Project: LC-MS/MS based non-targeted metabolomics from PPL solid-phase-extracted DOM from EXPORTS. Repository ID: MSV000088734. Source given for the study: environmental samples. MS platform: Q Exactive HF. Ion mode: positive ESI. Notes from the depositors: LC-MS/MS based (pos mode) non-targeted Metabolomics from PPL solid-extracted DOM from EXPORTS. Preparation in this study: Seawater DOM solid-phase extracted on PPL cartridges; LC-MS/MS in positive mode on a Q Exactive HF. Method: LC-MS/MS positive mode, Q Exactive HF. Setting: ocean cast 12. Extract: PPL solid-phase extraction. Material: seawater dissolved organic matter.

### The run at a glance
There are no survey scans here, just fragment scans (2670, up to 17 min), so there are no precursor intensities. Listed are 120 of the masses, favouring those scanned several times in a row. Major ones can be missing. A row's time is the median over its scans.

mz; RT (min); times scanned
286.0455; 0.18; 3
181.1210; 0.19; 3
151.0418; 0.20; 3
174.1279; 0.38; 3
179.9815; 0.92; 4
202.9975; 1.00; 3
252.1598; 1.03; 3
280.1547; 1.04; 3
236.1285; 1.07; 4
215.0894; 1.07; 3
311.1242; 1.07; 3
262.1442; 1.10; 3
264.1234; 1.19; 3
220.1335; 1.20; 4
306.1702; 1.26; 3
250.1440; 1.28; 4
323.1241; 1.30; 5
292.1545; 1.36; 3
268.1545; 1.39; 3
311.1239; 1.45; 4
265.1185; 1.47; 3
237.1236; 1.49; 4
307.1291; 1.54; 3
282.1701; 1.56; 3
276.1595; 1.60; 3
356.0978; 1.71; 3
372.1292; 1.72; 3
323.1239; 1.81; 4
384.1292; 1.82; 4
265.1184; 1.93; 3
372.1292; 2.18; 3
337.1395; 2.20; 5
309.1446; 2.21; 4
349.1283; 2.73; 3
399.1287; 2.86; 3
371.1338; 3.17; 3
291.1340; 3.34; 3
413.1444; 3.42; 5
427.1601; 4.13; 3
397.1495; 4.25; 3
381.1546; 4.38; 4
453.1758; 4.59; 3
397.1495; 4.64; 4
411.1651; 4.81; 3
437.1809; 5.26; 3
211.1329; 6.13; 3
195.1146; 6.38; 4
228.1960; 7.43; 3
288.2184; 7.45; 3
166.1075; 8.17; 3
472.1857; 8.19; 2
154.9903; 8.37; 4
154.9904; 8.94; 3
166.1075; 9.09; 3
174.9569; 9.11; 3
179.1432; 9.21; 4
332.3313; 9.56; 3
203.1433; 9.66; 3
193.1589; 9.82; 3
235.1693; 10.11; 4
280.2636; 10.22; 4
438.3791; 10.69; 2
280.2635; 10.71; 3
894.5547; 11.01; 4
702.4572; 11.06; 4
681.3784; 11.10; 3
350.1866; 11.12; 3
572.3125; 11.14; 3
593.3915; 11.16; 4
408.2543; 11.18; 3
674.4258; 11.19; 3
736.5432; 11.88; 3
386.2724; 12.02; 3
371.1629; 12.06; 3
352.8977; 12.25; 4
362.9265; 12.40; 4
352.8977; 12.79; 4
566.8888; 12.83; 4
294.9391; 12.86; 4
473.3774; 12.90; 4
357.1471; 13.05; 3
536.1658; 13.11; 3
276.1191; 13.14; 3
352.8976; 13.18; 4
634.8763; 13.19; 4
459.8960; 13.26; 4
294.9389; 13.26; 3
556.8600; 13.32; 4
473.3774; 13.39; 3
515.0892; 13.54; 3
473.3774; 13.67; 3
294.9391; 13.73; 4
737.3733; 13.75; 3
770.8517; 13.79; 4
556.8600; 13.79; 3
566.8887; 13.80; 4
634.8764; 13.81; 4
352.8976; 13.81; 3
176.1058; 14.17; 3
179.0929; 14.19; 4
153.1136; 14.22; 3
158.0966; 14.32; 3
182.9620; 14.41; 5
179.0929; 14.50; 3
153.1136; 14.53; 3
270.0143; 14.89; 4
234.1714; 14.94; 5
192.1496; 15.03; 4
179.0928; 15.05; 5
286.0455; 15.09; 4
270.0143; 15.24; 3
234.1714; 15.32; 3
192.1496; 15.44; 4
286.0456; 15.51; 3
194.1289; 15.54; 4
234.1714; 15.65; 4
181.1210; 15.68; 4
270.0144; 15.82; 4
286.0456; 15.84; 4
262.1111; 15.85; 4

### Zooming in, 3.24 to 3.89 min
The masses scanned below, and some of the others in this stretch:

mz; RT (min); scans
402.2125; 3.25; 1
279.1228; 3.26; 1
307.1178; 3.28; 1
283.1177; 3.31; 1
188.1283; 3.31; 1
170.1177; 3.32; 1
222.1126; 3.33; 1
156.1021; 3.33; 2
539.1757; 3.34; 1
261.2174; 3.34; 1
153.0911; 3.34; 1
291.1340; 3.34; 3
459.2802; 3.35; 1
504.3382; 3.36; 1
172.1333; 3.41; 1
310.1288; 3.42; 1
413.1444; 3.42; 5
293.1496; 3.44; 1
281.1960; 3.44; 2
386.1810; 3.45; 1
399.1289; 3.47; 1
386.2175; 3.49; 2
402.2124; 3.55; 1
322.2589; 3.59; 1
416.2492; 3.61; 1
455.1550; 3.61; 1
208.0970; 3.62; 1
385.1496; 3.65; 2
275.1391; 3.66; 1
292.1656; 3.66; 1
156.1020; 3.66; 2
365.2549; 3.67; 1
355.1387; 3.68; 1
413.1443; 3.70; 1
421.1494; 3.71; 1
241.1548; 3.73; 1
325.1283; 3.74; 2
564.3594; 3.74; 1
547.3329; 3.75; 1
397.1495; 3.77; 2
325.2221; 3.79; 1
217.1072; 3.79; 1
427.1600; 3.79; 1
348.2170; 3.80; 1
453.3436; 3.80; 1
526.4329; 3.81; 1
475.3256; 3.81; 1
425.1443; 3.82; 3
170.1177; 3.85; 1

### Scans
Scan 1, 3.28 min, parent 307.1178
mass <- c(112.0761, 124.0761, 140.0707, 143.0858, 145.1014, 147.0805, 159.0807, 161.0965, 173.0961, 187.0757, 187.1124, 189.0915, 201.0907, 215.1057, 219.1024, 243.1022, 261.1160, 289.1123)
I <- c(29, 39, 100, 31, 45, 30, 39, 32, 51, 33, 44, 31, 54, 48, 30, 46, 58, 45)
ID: Losses from the precursor: CH2O2 + H2O to 243.1022. Fragments with one fitting formula: 159.0807 C11H11O+, 147.0805 C10H11O+, 145.1014 C11H13+, 143.0858 C11H11+, 140.0707 C7H10NO2+, 124.0761 C7H10NO+, 112.0761 C6H10NO+.

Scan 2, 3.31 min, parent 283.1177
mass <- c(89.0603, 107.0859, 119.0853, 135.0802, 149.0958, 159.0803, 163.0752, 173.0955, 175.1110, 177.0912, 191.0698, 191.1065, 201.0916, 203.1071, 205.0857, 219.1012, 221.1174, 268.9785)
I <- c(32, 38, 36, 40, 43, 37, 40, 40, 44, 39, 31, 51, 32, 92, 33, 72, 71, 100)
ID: Losses from the precursor: CH2O2 + H2O to 219.1012, C6H8O6 to 107.0859. Fragments with one fitting formula: 107.0859 C8H11+, 89.0603 C4H9O2+. Commonly read as 89.0603 (polyethylene glycol unit), though other structures fit.

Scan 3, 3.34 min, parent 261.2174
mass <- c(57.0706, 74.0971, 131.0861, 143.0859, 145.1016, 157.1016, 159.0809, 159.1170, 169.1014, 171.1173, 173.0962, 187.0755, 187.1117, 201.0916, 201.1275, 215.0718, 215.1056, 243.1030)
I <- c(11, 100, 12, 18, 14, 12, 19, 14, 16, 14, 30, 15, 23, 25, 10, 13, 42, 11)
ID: Best ion formula, uncertain: C13H29N2O3+. A better scan would help confirm this. Some main peaks are unassigned, so the spectrum may be mixed.

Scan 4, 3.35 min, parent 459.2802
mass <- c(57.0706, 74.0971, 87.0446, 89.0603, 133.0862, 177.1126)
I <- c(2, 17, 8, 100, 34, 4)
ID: [M+H]+ of C20H42O11, probably decaethylene glycol, OCCOCCOCCOCCOCCOCCOCCOCCOCCOCCO. Likely class: Organooxygen compounds.
Possible structures for C20H42O11 [M+H]+ (probability):
  decaethylene glycol, OCCOCCOCCOCCOCCOCCOCCOCCOCCOCCO, p=89%
  something else, p=11%
Annotated peaks:
  87.0446 C4H7O2+
  89.0603 C4H9O2+ from *CCOCCO
  133.0862 C6H13O3+ from *CCOCCOCCO
  177.1126 C8H17O4+ from *CCOCCOCCOCCO

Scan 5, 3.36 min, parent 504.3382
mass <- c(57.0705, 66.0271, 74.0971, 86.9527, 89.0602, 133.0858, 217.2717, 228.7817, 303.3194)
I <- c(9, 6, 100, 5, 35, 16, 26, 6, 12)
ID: The ion is C22H50NO11+. Likely class: Organooxygen compounds. A better scan would help confirm this.
Annotated peaks:
  57.0705 C4H9+
  89.0602 C4H9O2+
  133.0858 C6H13O3+

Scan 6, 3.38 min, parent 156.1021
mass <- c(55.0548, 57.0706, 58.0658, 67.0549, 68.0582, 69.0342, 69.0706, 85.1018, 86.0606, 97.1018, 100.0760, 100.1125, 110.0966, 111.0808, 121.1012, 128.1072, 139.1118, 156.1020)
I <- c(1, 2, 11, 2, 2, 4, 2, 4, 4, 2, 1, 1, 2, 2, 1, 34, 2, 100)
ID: C8H14NO2+; most likely C8H13NO2 as [M+H]+. No structure assigned.
Possible structures for C8H13NO2 [M+H]+ (probability):
  3,3,4,4-tetramethylpyrrolidine-2,5-dione, CC1(C)C(=O)NC(=O)C1(C)C, p=12%
  3-methyl-4-propan-2-ylpyrrolidine-2,5-dione, CC(C)C1C(=O)NC(=O)C1C, p=3%
  something else, p=85%
Annotated peaks:
  55.0548 C4H7+
  57.0706 C4H9+ (loss of C4H5NO2)
  58.0658 C3H8N+ (loss of C5H6O2)
  67.0549 C5H7+ (loss of C3H7NO2)
  69.0342 C4H5O+ (loss of C4H9NO)
  69.0706 C5H9+ (loss of C3H5NO2)
  85.1018 C6H13+ (loss of C2HNO2)
  86.0606 C4H8NO+ (loss of C4H6O)
  97.1018 C7H13+ (loss of CHNO2)
  110.0966 C7H12N+ (loss of CH2O2)
  111.0808 C7H11O+ (loss of CH3NO)
  128.1072 C7H14NO+ (loss of CO)
  156.1020 C8H14NO2+ precursor

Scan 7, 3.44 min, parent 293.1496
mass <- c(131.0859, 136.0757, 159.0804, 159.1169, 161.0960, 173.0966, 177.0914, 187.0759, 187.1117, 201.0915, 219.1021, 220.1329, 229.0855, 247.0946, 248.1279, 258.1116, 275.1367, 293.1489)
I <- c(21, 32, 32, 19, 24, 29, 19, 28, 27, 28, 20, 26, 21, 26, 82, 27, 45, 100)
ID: Losses from the precursor: CH3NO to 248.1279. Fragments with one fitting formula: 131.0859 C10H11+.

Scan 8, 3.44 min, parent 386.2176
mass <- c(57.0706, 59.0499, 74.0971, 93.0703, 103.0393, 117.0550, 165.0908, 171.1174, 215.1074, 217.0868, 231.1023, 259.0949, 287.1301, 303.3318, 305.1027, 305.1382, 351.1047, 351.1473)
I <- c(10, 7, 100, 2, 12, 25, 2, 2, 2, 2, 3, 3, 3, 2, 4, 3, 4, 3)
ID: Best ion formula, uncertain: C19H32NO7+. A better scan would help confirm this.
Annotated peaks:
  57.0706 C4H9+
  59.0499 C3H7O+
  103.0393 C4H7O3+
  117.0550 C5H9O3+

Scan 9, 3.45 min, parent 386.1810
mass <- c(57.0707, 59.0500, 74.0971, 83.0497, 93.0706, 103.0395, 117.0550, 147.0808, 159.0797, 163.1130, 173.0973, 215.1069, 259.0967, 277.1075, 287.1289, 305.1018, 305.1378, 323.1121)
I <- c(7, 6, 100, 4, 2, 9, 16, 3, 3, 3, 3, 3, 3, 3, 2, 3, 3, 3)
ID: Best ion formula, uncertain: C18H28NO8+.
Annotated peaks:
  57.0707 C4H9+
  59.0500 C3H7O+
  103.0395 C4H7O3+
  117.0550 C5H9O3+

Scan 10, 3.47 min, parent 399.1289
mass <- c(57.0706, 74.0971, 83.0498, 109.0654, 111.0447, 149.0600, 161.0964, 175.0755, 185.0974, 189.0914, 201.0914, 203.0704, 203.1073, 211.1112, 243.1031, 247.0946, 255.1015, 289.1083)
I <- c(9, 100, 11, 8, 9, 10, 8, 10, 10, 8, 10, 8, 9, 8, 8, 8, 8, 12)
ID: Best ion formula, uncertain: C18H23O10+. A better scan would help confirm this. Some main peaks are unassigned, so the spectrum may be mixed.

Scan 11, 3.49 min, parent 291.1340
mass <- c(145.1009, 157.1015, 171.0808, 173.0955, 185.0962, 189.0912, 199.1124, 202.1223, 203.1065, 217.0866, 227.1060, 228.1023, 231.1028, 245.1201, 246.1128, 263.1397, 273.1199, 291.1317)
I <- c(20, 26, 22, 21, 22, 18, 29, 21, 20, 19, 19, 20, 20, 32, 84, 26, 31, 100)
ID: Losses from the precursor: CO to 263.1397, CH3NO to 246.1128. Fragments with one fitting formula: 157.1015 C12H13+.

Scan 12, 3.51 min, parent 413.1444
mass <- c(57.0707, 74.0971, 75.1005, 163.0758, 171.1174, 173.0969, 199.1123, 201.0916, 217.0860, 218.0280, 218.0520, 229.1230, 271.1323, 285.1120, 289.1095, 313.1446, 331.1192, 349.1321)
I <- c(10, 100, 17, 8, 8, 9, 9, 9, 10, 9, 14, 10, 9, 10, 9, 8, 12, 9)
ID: The ion is C19H25O10+. A better scan would help confirm this. Some main peaks are unassigned, so the spectrum may be mixed.

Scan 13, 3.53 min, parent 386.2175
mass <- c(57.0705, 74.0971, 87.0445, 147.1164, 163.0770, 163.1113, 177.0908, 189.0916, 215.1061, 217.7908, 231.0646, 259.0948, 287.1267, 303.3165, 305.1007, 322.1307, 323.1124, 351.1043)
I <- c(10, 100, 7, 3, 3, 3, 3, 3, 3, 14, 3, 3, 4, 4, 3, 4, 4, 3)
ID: Formula candidates: C19H32NO7+ 0.44. Fragments with one fitting formula: 87.0445 C4H7O2+, 74.0971 C4H12N+, 57.0705 C4H9+.

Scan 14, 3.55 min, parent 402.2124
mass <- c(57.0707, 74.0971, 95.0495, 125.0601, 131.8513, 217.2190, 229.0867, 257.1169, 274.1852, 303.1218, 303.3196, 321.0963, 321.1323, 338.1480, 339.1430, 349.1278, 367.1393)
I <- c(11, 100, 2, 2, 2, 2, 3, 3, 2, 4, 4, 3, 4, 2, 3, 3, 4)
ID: Formula candidates: C19H32NO8+ 0.19. Fragments with one fitting formula: 74.0971 C4H12N+.

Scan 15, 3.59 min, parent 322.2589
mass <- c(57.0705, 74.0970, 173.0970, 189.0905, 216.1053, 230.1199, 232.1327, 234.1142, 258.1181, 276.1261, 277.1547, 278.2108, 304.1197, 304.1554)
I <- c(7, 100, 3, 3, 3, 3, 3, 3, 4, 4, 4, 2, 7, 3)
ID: Best ion formula, uncertain: C16H36NO5+.
Annotated peaks:
  57.0705 C4H9+

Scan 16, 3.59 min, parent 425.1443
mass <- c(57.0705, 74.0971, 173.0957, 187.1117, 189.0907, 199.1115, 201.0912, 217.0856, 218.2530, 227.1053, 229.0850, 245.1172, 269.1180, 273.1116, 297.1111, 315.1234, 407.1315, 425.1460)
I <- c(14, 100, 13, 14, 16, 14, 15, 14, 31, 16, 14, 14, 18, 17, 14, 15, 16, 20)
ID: Best ion formula, uncertain: C20H25O10+. A better scan would help confirm this.

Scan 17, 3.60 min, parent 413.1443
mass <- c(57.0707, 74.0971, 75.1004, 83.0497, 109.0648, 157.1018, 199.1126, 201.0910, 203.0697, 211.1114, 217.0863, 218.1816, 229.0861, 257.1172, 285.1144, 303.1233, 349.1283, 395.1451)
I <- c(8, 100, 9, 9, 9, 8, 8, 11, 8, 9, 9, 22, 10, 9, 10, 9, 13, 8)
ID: Best ion formula, uncertain: C19H25O10+. Some main peaks are unassigned, so the spectrum may be mixed.

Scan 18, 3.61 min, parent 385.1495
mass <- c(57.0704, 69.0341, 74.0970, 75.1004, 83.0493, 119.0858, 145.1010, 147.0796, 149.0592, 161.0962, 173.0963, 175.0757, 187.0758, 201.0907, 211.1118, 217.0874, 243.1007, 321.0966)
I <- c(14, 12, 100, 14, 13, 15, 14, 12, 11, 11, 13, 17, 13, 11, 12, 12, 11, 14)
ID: Best ion formula, uncertain: C18H25O9+.
Annotated peaks:
  57.0704 C4H9+
  69.0341 C4H5O+
  83.0493 C5H7O+
  119.0858 C9H11+
  145.1010 C11H13+
  161.0962 C11H13O+
  173.0963 C12H13O+
  175.0757 C11H11O2+
  187.0758 C12H11O2+
  211.1118 C15H15O+
  217.0874 C13H13O3+

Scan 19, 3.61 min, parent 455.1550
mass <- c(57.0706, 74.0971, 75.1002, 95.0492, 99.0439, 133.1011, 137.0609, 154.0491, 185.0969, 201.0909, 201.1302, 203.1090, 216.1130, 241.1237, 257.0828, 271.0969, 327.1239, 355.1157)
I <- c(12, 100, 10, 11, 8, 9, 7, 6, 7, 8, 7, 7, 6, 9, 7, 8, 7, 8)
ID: Best ion formula, uncertain: C21H27O11+. Another ion of the same compound would help confirm this. Some main peaks are unassigned, so the spectrum may be mixed.

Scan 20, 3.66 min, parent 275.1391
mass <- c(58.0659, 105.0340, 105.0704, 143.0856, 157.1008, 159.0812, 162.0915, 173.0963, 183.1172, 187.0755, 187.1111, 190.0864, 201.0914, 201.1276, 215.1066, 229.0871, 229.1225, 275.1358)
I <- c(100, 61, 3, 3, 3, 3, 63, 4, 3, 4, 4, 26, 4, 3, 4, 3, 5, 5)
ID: Best ion formula, uncertain: C15H19N2O3+. Another ion of the same compound would help confirm this.
Annotated peaks:
  58.0659 C3H8N+
  105.0340 C7H5O+
  162.0915 C10H12NO+
  173.0963 C12H13O+
  190.0864 C11H12NO2+ (loss of C4H7NO)
  201.0914 C13H13O2+ (loss of C2H6N2O)

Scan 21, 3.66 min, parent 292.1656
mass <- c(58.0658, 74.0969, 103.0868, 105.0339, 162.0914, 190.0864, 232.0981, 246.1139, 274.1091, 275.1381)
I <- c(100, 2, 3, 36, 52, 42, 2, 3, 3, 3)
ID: Best ion formula, uncertain: C15H22N3O3+.
Annotated peaks:
  58.0658 C3H8N+
  105.0339 C7H5O+
  162.0914 C10H12NO+
  190.0864 C11H12NO2+

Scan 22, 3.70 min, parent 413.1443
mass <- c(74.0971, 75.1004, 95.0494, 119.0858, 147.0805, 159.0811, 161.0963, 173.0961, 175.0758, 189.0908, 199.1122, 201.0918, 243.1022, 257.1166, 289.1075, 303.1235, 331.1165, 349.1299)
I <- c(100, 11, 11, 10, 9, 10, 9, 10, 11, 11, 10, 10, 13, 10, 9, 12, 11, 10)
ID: C19H25O10+; most likely C19H24O10 as [M+H]+. No structure assigned. Some main peaks are unassigned, so the spectrum may be mixed.

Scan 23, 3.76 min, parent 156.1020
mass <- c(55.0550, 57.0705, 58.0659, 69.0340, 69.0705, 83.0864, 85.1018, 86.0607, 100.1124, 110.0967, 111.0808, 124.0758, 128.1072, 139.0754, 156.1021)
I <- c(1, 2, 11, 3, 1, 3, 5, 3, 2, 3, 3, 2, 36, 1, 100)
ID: C8H14NO2+; most likely C8H13NO2 as [M+H]+. No structure assigned.
Possible structures for C8H13NO2 [M+H]+ (probability):
  3,3,4,4-tetramethylpyrrolidine-2,5-dione, CC1(C)C(=O)NC(=O)C1(C)C, p=12%
  3-methyl-4-propan-2-ylpyrrolidine-2,5-dione, CC(C)C1C(=O)NC(=O)C1C, p=3%
  something else, p=85%
Annotated peaks:
  57.0705 C4H9+ (loss of C4H5NO2)
  58.0659 C3H8N+ (loss of C5H6O2)
  69.0340 C4H5O+ (loss of C4H9NO)
  83.0864 C6H11+ (loss of C2H3NO2)
  85.1018 C6H13+ (loss of C2HNO2)
  86.0607 C4H8NO+ (loss of C4H6O)
  100.1124 C6H14N+ (loss of C2O2)
  110.0967 C7H12N+ (loss of CH2O2)
  111.0808 C7H11O+ (loss of CH3NO)
  124.0758 C7H10NO+ (loss of CH4O)
  128.1072 C7H14NO+ (loss of CO)
  156.1021 C8H14NO2+ precursor

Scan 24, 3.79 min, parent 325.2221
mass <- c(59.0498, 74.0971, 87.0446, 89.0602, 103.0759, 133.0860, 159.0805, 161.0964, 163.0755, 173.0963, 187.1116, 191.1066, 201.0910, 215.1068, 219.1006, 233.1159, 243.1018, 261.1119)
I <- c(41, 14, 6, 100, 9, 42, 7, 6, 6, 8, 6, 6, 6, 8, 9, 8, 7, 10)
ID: C15H33O7+; most likely C15H32O7 as [M+H]+. No structure assigned.
Annotated peaks:
  59.0498 C3H7O+
  87.0446 C4H7O2+
  89.0602 C4H9O2+
  103.0759 C5H11O2+
  133.0860 C6H13O3+
  159.0805 C11H11O+
  161.0964 C11H13O+
  163.0755 C10H11O2+
  173.0963 C12H13O+

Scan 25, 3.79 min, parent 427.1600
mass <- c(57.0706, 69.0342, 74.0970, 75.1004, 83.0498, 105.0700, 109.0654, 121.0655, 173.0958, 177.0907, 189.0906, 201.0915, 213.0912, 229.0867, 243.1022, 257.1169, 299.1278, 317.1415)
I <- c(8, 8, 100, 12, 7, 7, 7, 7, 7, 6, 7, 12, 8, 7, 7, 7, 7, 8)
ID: The ion is C20H27O10+. A better scan would help confirm this. Some main peaks are unassigned, so the spectrum may be mixed.

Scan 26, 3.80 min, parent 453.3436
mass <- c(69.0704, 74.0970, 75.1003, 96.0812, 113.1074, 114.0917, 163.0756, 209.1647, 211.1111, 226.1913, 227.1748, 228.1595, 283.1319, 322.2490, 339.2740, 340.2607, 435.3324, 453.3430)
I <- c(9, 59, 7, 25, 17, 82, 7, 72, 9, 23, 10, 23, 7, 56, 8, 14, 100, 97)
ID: The ion is C24H45N4O4+. Likely class: Lactams.
Annotated peaks:
  69.0704 C5H9+
  74.0970 C4H12N+
  96.0812 C6H10N+
  113.1074 C6H13N2+
  114.0917 C6H12NO+
  163.0756 C10H11O2+
  209.1647 C12H21N2O+
  226.1913 C12H24N3O+
  228.1595 C12H22NO3+
  340.2607 C18H34N3O3+
  453.3430 C24H45N4O4+ precursor

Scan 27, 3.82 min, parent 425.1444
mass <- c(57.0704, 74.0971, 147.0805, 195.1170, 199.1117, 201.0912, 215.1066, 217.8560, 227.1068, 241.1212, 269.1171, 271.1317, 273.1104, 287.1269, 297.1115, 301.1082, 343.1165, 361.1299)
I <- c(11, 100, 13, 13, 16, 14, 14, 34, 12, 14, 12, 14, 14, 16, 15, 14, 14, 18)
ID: Best ion formula, uncertain: C20H25O10+. A better scan would help confirm this.

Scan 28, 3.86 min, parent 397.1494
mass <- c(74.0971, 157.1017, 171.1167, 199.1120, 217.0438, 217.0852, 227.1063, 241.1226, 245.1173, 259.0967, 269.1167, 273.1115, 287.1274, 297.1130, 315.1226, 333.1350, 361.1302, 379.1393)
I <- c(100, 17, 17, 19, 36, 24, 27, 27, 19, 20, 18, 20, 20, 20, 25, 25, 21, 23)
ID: C19H25O9+; most likely C19H24O9 as [M+H]+. No structure assigned.
Annotated peaks:
  157.1017 C12H13+
  171.1167 C13H15+
  199.1120 C14H15O+
  241.1226 C16H17O2+
  245.1173 C15H17O3+
  259.0967 C15H15O4+
  297.1130 C18H17O4+
  333.1350 C18H21O6+ (loss of CH2O2 + H2O)
  361.1302 C19H21O7+ (loss of 2 H2O)
  379.1393 C19H23O8+ (loss of H2O)

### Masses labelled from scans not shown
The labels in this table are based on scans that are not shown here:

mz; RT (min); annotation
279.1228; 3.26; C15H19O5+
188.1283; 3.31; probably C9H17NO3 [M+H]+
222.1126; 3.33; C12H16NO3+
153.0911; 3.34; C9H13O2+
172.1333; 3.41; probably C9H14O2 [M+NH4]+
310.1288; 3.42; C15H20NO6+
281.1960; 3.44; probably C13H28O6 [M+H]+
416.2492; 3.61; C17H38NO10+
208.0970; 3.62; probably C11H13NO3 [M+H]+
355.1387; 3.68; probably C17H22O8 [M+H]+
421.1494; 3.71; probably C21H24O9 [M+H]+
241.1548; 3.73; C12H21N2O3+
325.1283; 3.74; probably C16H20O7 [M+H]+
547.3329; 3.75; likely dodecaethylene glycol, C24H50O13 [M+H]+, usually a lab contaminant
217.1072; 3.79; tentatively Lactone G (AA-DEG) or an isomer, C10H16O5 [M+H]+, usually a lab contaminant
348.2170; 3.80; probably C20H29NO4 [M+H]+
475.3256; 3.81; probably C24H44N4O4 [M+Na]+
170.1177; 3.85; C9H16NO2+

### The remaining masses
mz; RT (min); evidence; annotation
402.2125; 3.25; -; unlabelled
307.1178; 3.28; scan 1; unlabelled
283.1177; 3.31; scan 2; unlabelled
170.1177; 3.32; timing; probably [M+H-H2O]+ of the molecule that gives 188.1283 (C9H17NO3)
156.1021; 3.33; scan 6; probably C8H13NO2 [M+H]+
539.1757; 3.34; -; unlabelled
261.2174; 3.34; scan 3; tentatively C13H29N2O3+ (the spectrum may be mixed)
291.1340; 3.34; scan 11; unlabelled
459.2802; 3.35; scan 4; likely decaethylene glycol, C20H42O11 [M+H]+, usually a lab contaminant
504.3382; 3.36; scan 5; probably C22H50NO11+, in a PEG-type series, so probably a contaminant
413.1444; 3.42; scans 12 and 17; probably C19H25O10+ (the spectrum may be mixed)
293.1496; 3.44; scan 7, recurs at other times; unlabelled (perhaps background, or a peak's tail)
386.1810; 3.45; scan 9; tentatively C18H28NO8+
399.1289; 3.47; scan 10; tentatively C18H23O10+ (the spectrum may be mixed)
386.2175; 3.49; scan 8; tentatively C19H32NO7+
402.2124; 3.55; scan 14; unlabelled
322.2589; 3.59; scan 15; tentatively C16H36NO5+
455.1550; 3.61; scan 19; tentatively C21H27O11+ (the spectrum may be mixed)
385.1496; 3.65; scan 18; tentatively C18H25O9+
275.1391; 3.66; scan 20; tentatively C15H19N2O3+
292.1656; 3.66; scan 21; tentatively C15H22N3O3+
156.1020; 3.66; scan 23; probably C8H13NO2 [M+H]+
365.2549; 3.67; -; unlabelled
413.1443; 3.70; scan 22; probably C19H24O10 [M+H]+ (the spectrum may be mixed)
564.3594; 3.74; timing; probably [M+NH4]+ of the molecule that gives 547.3329 (likely dodecaethylene glycol), usually a lab contaminant
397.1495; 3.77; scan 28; probably C19H24O9 [M+H]+
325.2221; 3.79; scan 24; probably C15H32O7 [M+H]+
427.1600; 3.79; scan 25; probably C20H27O10+ (the spectrum may be mixed)
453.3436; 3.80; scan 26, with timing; probably [M+H]+ of the molecule that gives 475.3256 (C24H44N4O4)
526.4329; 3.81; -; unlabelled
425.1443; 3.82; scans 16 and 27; tentatively C20H25O10+

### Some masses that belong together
- At 3.31 min, 2 masses probably come from one molecule, C9H17NO3: 188.1283 [M+H]+ and 170.1177 [M+H-H2O]+.
- At 3.75 min, 2 masses probably come from one molecule, likely dodecaethylene glycol (C24H50O13), usually a lab contaminant: 547.3329 [M+H]+ and 564.3594 [M+NH4]+.
- At 3.81 min, 2 masses probably come from one molecule, C24H44N4O4: 475.3256 [M+Na]+ and 453.3436 [M+H]+.